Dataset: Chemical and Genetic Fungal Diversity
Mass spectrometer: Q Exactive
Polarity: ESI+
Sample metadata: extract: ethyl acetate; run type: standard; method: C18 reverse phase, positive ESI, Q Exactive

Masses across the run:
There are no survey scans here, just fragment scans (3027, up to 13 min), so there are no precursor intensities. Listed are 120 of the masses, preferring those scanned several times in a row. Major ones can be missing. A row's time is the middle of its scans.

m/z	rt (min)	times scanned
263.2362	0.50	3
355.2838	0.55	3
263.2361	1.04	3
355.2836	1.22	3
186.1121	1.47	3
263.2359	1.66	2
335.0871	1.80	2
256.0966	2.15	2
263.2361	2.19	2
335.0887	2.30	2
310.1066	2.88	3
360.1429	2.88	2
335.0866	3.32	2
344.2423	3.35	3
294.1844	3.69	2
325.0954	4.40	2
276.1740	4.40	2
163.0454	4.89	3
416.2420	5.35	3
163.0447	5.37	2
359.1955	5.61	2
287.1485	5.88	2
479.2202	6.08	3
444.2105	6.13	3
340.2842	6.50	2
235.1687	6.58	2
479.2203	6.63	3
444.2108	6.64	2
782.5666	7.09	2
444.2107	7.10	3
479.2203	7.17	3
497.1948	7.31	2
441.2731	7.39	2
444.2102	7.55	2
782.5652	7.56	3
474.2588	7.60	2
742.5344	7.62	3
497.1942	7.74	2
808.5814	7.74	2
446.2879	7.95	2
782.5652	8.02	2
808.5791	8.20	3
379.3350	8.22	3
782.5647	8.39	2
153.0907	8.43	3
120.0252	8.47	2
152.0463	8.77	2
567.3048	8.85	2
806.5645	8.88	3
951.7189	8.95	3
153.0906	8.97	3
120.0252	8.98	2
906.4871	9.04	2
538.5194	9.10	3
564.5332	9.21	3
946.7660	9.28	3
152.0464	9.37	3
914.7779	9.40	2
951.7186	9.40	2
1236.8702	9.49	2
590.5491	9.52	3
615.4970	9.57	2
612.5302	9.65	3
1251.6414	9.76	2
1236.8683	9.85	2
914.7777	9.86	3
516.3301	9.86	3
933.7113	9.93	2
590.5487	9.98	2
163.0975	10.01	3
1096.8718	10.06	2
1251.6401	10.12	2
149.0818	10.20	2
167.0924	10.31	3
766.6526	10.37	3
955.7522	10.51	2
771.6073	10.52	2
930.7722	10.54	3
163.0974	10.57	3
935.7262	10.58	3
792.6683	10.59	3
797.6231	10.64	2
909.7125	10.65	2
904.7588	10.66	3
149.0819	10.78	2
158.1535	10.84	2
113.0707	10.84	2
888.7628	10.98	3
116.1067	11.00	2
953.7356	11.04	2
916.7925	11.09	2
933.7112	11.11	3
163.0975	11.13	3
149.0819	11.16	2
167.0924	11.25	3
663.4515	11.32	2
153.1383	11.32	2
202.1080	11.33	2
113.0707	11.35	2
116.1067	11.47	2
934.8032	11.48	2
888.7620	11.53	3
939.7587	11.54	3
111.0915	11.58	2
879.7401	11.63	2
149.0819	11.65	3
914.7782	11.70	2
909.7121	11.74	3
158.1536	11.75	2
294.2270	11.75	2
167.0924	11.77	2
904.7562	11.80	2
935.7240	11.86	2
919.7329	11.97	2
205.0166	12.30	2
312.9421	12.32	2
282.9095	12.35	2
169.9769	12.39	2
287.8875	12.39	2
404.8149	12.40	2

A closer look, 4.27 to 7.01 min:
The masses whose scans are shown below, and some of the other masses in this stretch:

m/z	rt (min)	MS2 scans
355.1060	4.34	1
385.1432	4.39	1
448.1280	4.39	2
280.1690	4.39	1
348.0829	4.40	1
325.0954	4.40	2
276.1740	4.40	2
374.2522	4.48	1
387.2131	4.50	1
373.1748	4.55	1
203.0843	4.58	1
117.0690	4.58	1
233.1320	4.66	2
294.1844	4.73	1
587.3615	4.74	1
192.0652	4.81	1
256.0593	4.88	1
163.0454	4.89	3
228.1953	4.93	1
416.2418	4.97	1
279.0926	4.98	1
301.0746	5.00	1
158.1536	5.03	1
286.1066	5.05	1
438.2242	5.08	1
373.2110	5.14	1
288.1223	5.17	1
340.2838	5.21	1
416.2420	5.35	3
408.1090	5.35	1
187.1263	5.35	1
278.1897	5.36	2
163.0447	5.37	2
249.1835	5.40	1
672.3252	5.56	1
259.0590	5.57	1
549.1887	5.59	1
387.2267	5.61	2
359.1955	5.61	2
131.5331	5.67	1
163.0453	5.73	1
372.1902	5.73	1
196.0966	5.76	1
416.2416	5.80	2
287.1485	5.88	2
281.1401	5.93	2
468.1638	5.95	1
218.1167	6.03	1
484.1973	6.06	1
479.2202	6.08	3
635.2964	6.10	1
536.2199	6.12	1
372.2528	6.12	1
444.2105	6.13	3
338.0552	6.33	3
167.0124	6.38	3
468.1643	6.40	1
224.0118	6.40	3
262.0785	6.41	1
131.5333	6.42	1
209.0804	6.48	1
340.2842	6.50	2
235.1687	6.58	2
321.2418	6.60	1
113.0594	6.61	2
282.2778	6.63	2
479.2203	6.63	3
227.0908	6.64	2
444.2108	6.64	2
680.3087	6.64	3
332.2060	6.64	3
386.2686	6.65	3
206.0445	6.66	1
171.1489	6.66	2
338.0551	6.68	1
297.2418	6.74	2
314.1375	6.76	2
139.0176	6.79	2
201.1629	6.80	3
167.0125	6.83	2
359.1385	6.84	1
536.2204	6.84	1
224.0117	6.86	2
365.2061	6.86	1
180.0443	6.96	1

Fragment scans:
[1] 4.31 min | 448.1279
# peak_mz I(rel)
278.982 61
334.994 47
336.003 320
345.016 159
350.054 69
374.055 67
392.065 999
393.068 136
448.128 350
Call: Reads as metal adduct ion.

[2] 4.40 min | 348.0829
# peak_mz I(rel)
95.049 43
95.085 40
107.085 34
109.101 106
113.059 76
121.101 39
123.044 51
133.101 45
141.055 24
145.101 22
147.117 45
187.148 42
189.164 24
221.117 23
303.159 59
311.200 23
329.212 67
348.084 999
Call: Ion formula probably C18H15NNaO5+. This ion alone may not settle the call.

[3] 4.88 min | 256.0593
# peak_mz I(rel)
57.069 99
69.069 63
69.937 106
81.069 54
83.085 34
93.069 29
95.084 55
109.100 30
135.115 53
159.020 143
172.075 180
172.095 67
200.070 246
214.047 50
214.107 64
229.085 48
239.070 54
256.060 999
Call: Low-mass fragments fit 57.069 C4H9+.

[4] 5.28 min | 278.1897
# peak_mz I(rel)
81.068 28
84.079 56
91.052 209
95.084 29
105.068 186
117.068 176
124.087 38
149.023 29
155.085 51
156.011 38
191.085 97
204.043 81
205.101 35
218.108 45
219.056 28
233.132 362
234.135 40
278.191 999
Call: Losses from the precursor: C2H7N to 233.132. Low-mass fragments fit 155.085 C12H11+.

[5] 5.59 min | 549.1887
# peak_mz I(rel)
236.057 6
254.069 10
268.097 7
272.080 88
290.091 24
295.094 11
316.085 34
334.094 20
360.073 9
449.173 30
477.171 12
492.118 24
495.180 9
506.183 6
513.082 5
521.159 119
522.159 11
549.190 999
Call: Losses from the precursor: C2H4 to 521.159. Tentative formulas, best first: C26H33N2O9S+, score 0.12.

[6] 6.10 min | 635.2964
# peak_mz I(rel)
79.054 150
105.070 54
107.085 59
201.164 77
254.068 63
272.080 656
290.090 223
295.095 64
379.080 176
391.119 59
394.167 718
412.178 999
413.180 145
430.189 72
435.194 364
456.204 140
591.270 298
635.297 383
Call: Low-mass fragments fit 107.085 C8H11+, 105.070 C8H9+, 79.054 C6H7+.

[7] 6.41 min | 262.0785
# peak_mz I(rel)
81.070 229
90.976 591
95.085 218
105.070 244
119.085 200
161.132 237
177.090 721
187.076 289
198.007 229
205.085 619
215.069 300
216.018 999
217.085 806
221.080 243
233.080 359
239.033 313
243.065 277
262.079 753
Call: Ion formula probably C14H13O5+. The selected precursor is its M+1 isotope peak.

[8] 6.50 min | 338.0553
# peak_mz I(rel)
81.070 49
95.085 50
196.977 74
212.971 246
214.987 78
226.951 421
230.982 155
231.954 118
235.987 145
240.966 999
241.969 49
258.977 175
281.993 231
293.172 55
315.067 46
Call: Reads as inorganic or metal-containing ion.

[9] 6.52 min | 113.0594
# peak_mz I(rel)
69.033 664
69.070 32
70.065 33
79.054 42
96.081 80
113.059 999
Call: Tentatively (Hydroxyethyl)methacrylate, C=C(C)C(=O)OCCO (C6H10O3, [M+H-H2O]+).
Chance of each structure for C6H10O3 [M+H-H2O]+:
  (Hydroxyethyl)methacrylate, C=C(C)C(=O)OCCO (0.67)
  something else (0.33)

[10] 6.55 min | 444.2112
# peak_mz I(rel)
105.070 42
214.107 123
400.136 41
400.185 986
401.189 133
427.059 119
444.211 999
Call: Tentative formulas, best first: C23H30N3O6+, score 0.20.

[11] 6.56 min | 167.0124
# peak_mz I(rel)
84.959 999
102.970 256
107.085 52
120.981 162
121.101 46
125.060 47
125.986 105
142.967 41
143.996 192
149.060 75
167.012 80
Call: Reads as inorganic or metal-containing ion.

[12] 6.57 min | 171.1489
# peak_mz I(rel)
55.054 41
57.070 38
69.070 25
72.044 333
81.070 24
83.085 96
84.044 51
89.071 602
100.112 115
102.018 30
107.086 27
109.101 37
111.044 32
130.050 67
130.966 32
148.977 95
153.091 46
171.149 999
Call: Tentatively 3-Cyclohexyl-1,1-dimethylurea, CN(C)C(=O)NC1CCCCC1 (C9H18N2O, [M+H]+).
Chance of each structure for C9H18N2O [M+H]+:
  3-Cyclohexyl-1,1-dimethylurea, CN(C)C(=O)NC1CCCCC1 (0.61)
  something else (0.39)

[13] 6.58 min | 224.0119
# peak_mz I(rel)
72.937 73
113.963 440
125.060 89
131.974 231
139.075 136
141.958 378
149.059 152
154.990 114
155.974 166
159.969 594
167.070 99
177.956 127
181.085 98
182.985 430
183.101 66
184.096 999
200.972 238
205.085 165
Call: Reads as iron adduct ion (FeC7H10N3O2+).

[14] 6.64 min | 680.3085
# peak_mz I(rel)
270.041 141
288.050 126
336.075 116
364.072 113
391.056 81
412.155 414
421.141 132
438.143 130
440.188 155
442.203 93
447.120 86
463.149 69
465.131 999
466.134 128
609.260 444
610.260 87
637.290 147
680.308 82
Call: Not annotated.

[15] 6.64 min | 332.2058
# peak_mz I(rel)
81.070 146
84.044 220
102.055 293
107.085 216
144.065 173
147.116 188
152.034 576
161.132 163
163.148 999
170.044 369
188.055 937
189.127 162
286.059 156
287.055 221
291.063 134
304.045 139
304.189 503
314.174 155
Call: Low-mass fragments fit 163.148 C12H19+, 147.116 C11H15+, 107.085 C8H11+, 102.055 C4H8NO2+, 84.044 C4H6NO+.

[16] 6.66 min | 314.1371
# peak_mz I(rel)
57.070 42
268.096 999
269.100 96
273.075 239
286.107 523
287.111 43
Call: Losses from the precursor: C2H4 to 286.107, C2H6O to 268.096. Fragments: 286.107 C16H16NO4+, 268.096 C16H14NO3+, 57.070 C4H9+. Tentatively Coumarin 314, CCOC(=O)c1cc2cc3c4c(c2oc1=O)CCCN4CCC3 (C18H19NO4, [M+H]+). Class: Coumarins and derivatives.
Chance of each structure for C18H19NO4 [M+H]+:
  Coumarin 314, CCOC(=O)c1cc2cc3c4c(c2oc1=O)CCCN4CCC3 (0.59)
  something else (0.41)

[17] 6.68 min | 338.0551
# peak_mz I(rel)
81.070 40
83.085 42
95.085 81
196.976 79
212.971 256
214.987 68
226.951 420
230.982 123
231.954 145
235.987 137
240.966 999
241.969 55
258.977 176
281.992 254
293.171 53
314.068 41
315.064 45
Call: Reads as inorganic or metal-containing ion.

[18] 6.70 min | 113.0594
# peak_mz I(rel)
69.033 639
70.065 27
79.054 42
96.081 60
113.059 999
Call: Tentatively (Hydroxyethyl)methacrylate, C=C(C)C(=O)OCCO (C6H10O3, [M+H-H2O]+).
Chance of each structure for C6H10O3 [M+H-H2O]+:
  (Hydroxyethyl)methacrylate, C=C(C)C(=O)OCCO (0.67)
  something else (0.33)

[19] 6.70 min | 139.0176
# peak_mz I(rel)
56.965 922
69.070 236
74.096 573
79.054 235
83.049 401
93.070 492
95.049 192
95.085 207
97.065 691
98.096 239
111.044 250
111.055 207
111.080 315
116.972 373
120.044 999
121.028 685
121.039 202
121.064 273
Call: Reads as calcium adduct ion (CaC4H7N2O+). This scan alone may not settle the call.

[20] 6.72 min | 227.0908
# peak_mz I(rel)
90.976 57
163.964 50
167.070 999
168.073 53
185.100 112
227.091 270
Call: Losses from the precursor: C2H4O2 to 167.070. Likely formula C11H14O5 ([M+H]+, ion C11H15O5+).

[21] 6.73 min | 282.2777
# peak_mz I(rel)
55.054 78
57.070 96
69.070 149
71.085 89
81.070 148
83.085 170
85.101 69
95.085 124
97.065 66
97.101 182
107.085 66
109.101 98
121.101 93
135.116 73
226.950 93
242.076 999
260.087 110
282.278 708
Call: Fragments: 97.101 C7H13+, 83.085 C6H11+, 81.070 C6H9+, 69.070 C5H9+. The ion is C18H36NO+.

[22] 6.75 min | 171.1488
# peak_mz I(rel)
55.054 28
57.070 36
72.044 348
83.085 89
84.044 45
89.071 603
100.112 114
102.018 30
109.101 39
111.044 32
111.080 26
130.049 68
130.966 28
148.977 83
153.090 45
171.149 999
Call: Assigned ions: 100.112 C6H14N+, 89.071 C3H9N2O+, 83.085 C6H11+, 72.044 C3H6NO+. Tentatively 3-Cyclohexyl-1,1-dimethylurea, CN(C)C(=O)NC1CCCCC1 (C9H18N2O, [M+H]+).
Chance of each structure for C9H18N2O [M+H]+:
  3-Cyclohexyl-1,1-dimethylurea, CN(C)C(=O)NC1CCCCC1 (0.61)
  something else (0.39)

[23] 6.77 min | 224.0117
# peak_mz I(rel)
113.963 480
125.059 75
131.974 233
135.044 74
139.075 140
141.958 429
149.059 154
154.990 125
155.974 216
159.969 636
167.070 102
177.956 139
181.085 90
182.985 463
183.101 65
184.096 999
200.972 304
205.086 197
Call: Reads as iron adduct ion (FeC7H10N3O2+).

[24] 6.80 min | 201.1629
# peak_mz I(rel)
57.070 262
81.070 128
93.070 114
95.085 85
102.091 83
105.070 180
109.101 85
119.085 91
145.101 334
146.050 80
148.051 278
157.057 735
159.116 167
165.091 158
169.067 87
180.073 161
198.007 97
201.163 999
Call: Losses from the precursor: C3H6 to 159.116, C4H8 to 145.101. Ion formula probably C15H21+.

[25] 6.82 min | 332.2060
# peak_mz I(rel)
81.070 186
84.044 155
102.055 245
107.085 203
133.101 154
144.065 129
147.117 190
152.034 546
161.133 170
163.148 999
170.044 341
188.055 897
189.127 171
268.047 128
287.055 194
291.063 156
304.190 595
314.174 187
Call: Low-mass fragments fit 163.148 C12H19+, 147.117 C11H15+, 107.085 C8H11+, 102.055 C4H8NO2+, 81.070 C6H9+.

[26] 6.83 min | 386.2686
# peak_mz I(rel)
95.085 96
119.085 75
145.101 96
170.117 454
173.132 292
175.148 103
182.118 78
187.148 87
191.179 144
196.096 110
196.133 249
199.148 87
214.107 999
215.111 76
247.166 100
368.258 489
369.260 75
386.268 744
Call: Losses from the precursor: H2O to 368.258. Likely formula C24H35NO3 ([M+H]+, ion C24H36NO3+).

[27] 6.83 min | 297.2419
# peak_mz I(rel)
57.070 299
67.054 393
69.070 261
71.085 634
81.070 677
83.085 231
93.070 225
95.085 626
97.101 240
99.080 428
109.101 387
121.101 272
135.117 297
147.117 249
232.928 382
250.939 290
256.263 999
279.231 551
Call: Losses from the precursor: H2O to 279.231. Assigned ions: 81.070 C6H9+, 71.085 C5H11+. The ion is C18H33O3+.

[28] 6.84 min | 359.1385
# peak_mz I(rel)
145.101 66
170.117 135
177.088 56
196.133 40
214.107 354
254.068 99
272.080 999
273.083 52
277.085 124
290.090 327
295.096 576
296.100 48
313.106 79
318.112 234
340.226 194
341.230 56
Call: Low-mass fragments fit 170.117 C9H16NO2+, 145.101 C11H13+.

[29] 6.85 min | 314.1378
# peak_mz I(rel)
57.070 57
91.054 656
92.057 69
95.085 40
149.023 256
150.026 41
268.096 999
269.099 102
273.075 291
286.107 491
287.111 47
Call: Losses from the precursor: C2H4 to 286.107, C2H6O to 268.096. [M+H]+ of C18H19NO4, probably Coumarin 314, CCOC(=O)c1cc2cc3c4c(c2oc1=O)CCCN4CCC3. Class: Coumarins and derivatives.
Chance of each structure for C18H19NO4 [M+H]+:
  Coumarin 314, CCOC(=O)c1cc2cc3c4c(c2oc1=O)CCCN4CCC3 (0.79)
  something else (0.21)

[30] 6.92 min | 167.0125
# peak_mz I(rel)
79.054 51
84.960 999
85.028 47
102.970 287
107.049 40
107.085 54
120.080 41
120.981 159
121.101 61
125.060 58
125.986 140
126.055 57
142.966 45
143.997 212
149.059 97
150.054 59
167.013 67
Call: Reads as inorganic or metal-containing ion.

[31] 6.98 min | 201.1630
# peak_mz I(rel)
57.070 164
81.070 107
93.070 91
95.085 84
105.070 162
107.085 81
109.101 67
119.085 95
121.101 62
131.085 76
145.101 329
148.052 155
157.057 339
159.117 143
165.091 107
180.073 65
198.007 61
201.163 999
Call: Losses from the precursor: C3H6 to 159.117, C4H8 to 145.101. Ion formula probably C15H21+.

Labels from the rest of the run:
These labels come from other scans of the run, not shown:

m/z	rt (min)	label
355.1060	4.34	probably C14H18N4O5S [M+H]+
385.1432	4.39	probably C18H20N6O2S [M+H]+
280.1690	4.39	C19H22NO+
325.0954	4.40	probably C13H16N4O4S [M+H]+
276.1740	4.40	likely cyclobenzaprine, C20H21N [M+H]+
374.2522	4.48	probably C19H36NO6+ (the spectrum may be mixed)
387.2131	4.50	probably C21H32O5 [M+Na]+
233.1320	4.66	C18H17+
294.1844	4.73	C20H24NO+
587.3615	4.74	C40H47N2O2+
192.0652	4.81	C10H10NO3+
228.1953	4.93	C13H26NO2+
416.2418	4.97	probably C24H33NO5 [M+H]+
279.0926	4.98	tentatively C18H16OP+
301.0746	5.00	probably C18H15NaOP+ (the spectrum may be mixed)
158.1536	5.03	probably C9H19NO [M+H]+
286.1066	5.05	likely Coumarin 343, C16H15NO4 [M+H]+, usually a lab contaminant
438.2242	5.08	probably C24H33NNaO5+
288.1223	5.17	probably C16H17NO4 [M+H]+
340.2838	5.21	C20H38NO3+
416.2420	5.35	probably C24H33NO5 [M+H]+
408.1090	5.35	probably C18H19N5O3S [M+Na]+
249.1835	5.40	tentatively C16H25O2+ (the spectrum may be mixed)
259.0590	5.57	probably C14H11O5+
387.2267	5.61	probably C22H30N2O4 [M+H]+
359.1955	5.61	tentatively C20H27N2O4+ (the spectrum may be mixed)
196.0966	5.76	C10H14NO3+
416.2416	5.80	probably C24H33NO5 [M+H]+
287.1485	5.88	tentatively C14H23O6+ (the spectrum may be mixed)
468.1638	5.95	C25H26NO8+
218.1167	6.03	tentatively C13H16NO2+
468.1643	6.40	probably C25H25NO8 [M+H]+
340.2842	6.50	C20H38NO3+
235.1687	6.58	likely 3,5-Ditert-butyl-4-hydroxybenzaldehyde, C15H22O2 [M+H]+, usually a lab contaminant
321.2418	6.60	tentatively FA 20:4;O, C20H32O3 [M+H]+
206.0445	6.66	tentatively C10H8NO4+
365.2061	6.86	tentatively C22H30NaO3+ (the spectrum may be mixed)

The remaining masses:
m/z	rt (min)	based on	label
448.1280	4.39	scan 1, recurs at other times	probably a metal adduct ion (perhaps background, or a peak's tail)
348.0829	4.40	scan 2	tentatively C18H15NNaO5+
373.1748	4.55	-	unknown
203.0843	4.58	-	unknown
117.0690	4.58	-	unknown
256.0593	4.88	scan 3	unknown
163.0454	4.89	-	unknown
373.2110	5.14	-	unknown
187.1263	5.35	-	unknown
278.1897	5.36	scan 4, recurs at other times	unknown (perhaps background, or a peak's tail)
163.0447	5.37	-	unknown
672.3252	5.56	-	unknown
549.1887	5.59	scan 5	unknown
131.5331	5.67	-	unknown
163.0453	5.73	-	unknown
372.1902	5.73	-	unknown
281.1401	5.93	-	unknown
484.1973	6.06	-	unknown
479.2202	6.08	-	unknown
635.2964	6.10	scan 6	unknown
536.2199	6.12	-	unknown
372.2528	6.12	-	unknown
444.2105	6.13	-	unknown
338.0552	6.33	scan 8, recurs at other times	probably an inorganic or metal-containing ion (perhaps background, or a peak's tail)
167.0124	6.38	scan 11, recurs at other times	probably an inorganic or metal-containing ion (perhaps background, or a peak's tail)
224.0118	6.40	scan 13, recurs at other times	probably an iron adduct ion (perhaps background, or a peak's tail)
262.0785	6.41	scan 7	perhaps an isotope peak of C14H13O5+
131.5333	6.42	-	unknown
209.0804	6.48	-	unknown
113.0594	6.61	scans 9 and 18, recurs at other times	tentatively (Hydroxyethyl)methacrylate, C6H10O3 [M+H-H2O]+, usually a lab contaminant (perhaps background, or a peak's tail)
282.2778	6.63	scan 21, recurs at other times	probably C18H36NO+ (perhaps background, or a peak's tail)
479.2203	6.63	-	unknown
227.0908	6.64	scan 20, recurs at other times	probably C11H14O5 [M+H]+ (perhaps background, or a peak's tail)
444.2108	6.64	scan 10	unknown
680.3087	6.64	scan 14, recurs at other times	unknown (perhaps background, or a peak's tail)
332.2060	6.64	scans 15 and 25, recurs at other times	unknown (perhaps background, or a peak's tail)
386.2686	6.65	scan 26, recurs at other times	probably C24H35NO3 [M+H]+ (perhaps background, or a peak's tail)
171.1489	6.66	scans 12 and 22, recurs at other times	tentatively 3-Cyclohexyl-1,1-dimethylurea, C9H18N2O [M+H]+ (perhaps background, or a peak's tail)
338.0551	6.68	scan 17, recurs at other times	probably an inorganic or metal-containing ion (perhaps background, or a peak's tail)
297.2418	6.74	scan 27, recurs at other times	C18H33O3+ (perhaps background, or a peak's tail)
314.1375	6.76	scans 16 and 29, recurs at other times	likely Coumarin 314, C18H19NO4 [M+H]+, usually a lab contaminant (perhaps background, or a peak's tail)
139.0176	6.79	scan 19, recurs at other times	probably a calcium adduct ion (perhaps background, or a peak's tail)
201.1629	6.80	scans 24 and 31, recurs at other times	tentatively C15H21+ (perhaps background, or a peak's tail)
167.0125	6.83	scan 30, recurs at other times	probably an inorganic or metal-containing ion (perhaps background, or a peak's tail)
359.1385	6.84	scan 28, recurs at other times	unknown (perhaps background, or a peak's tail)
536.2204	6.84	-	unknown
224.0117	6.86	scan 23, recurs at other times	probably an iron adduct ion (perhaps background, or a peak's tail)
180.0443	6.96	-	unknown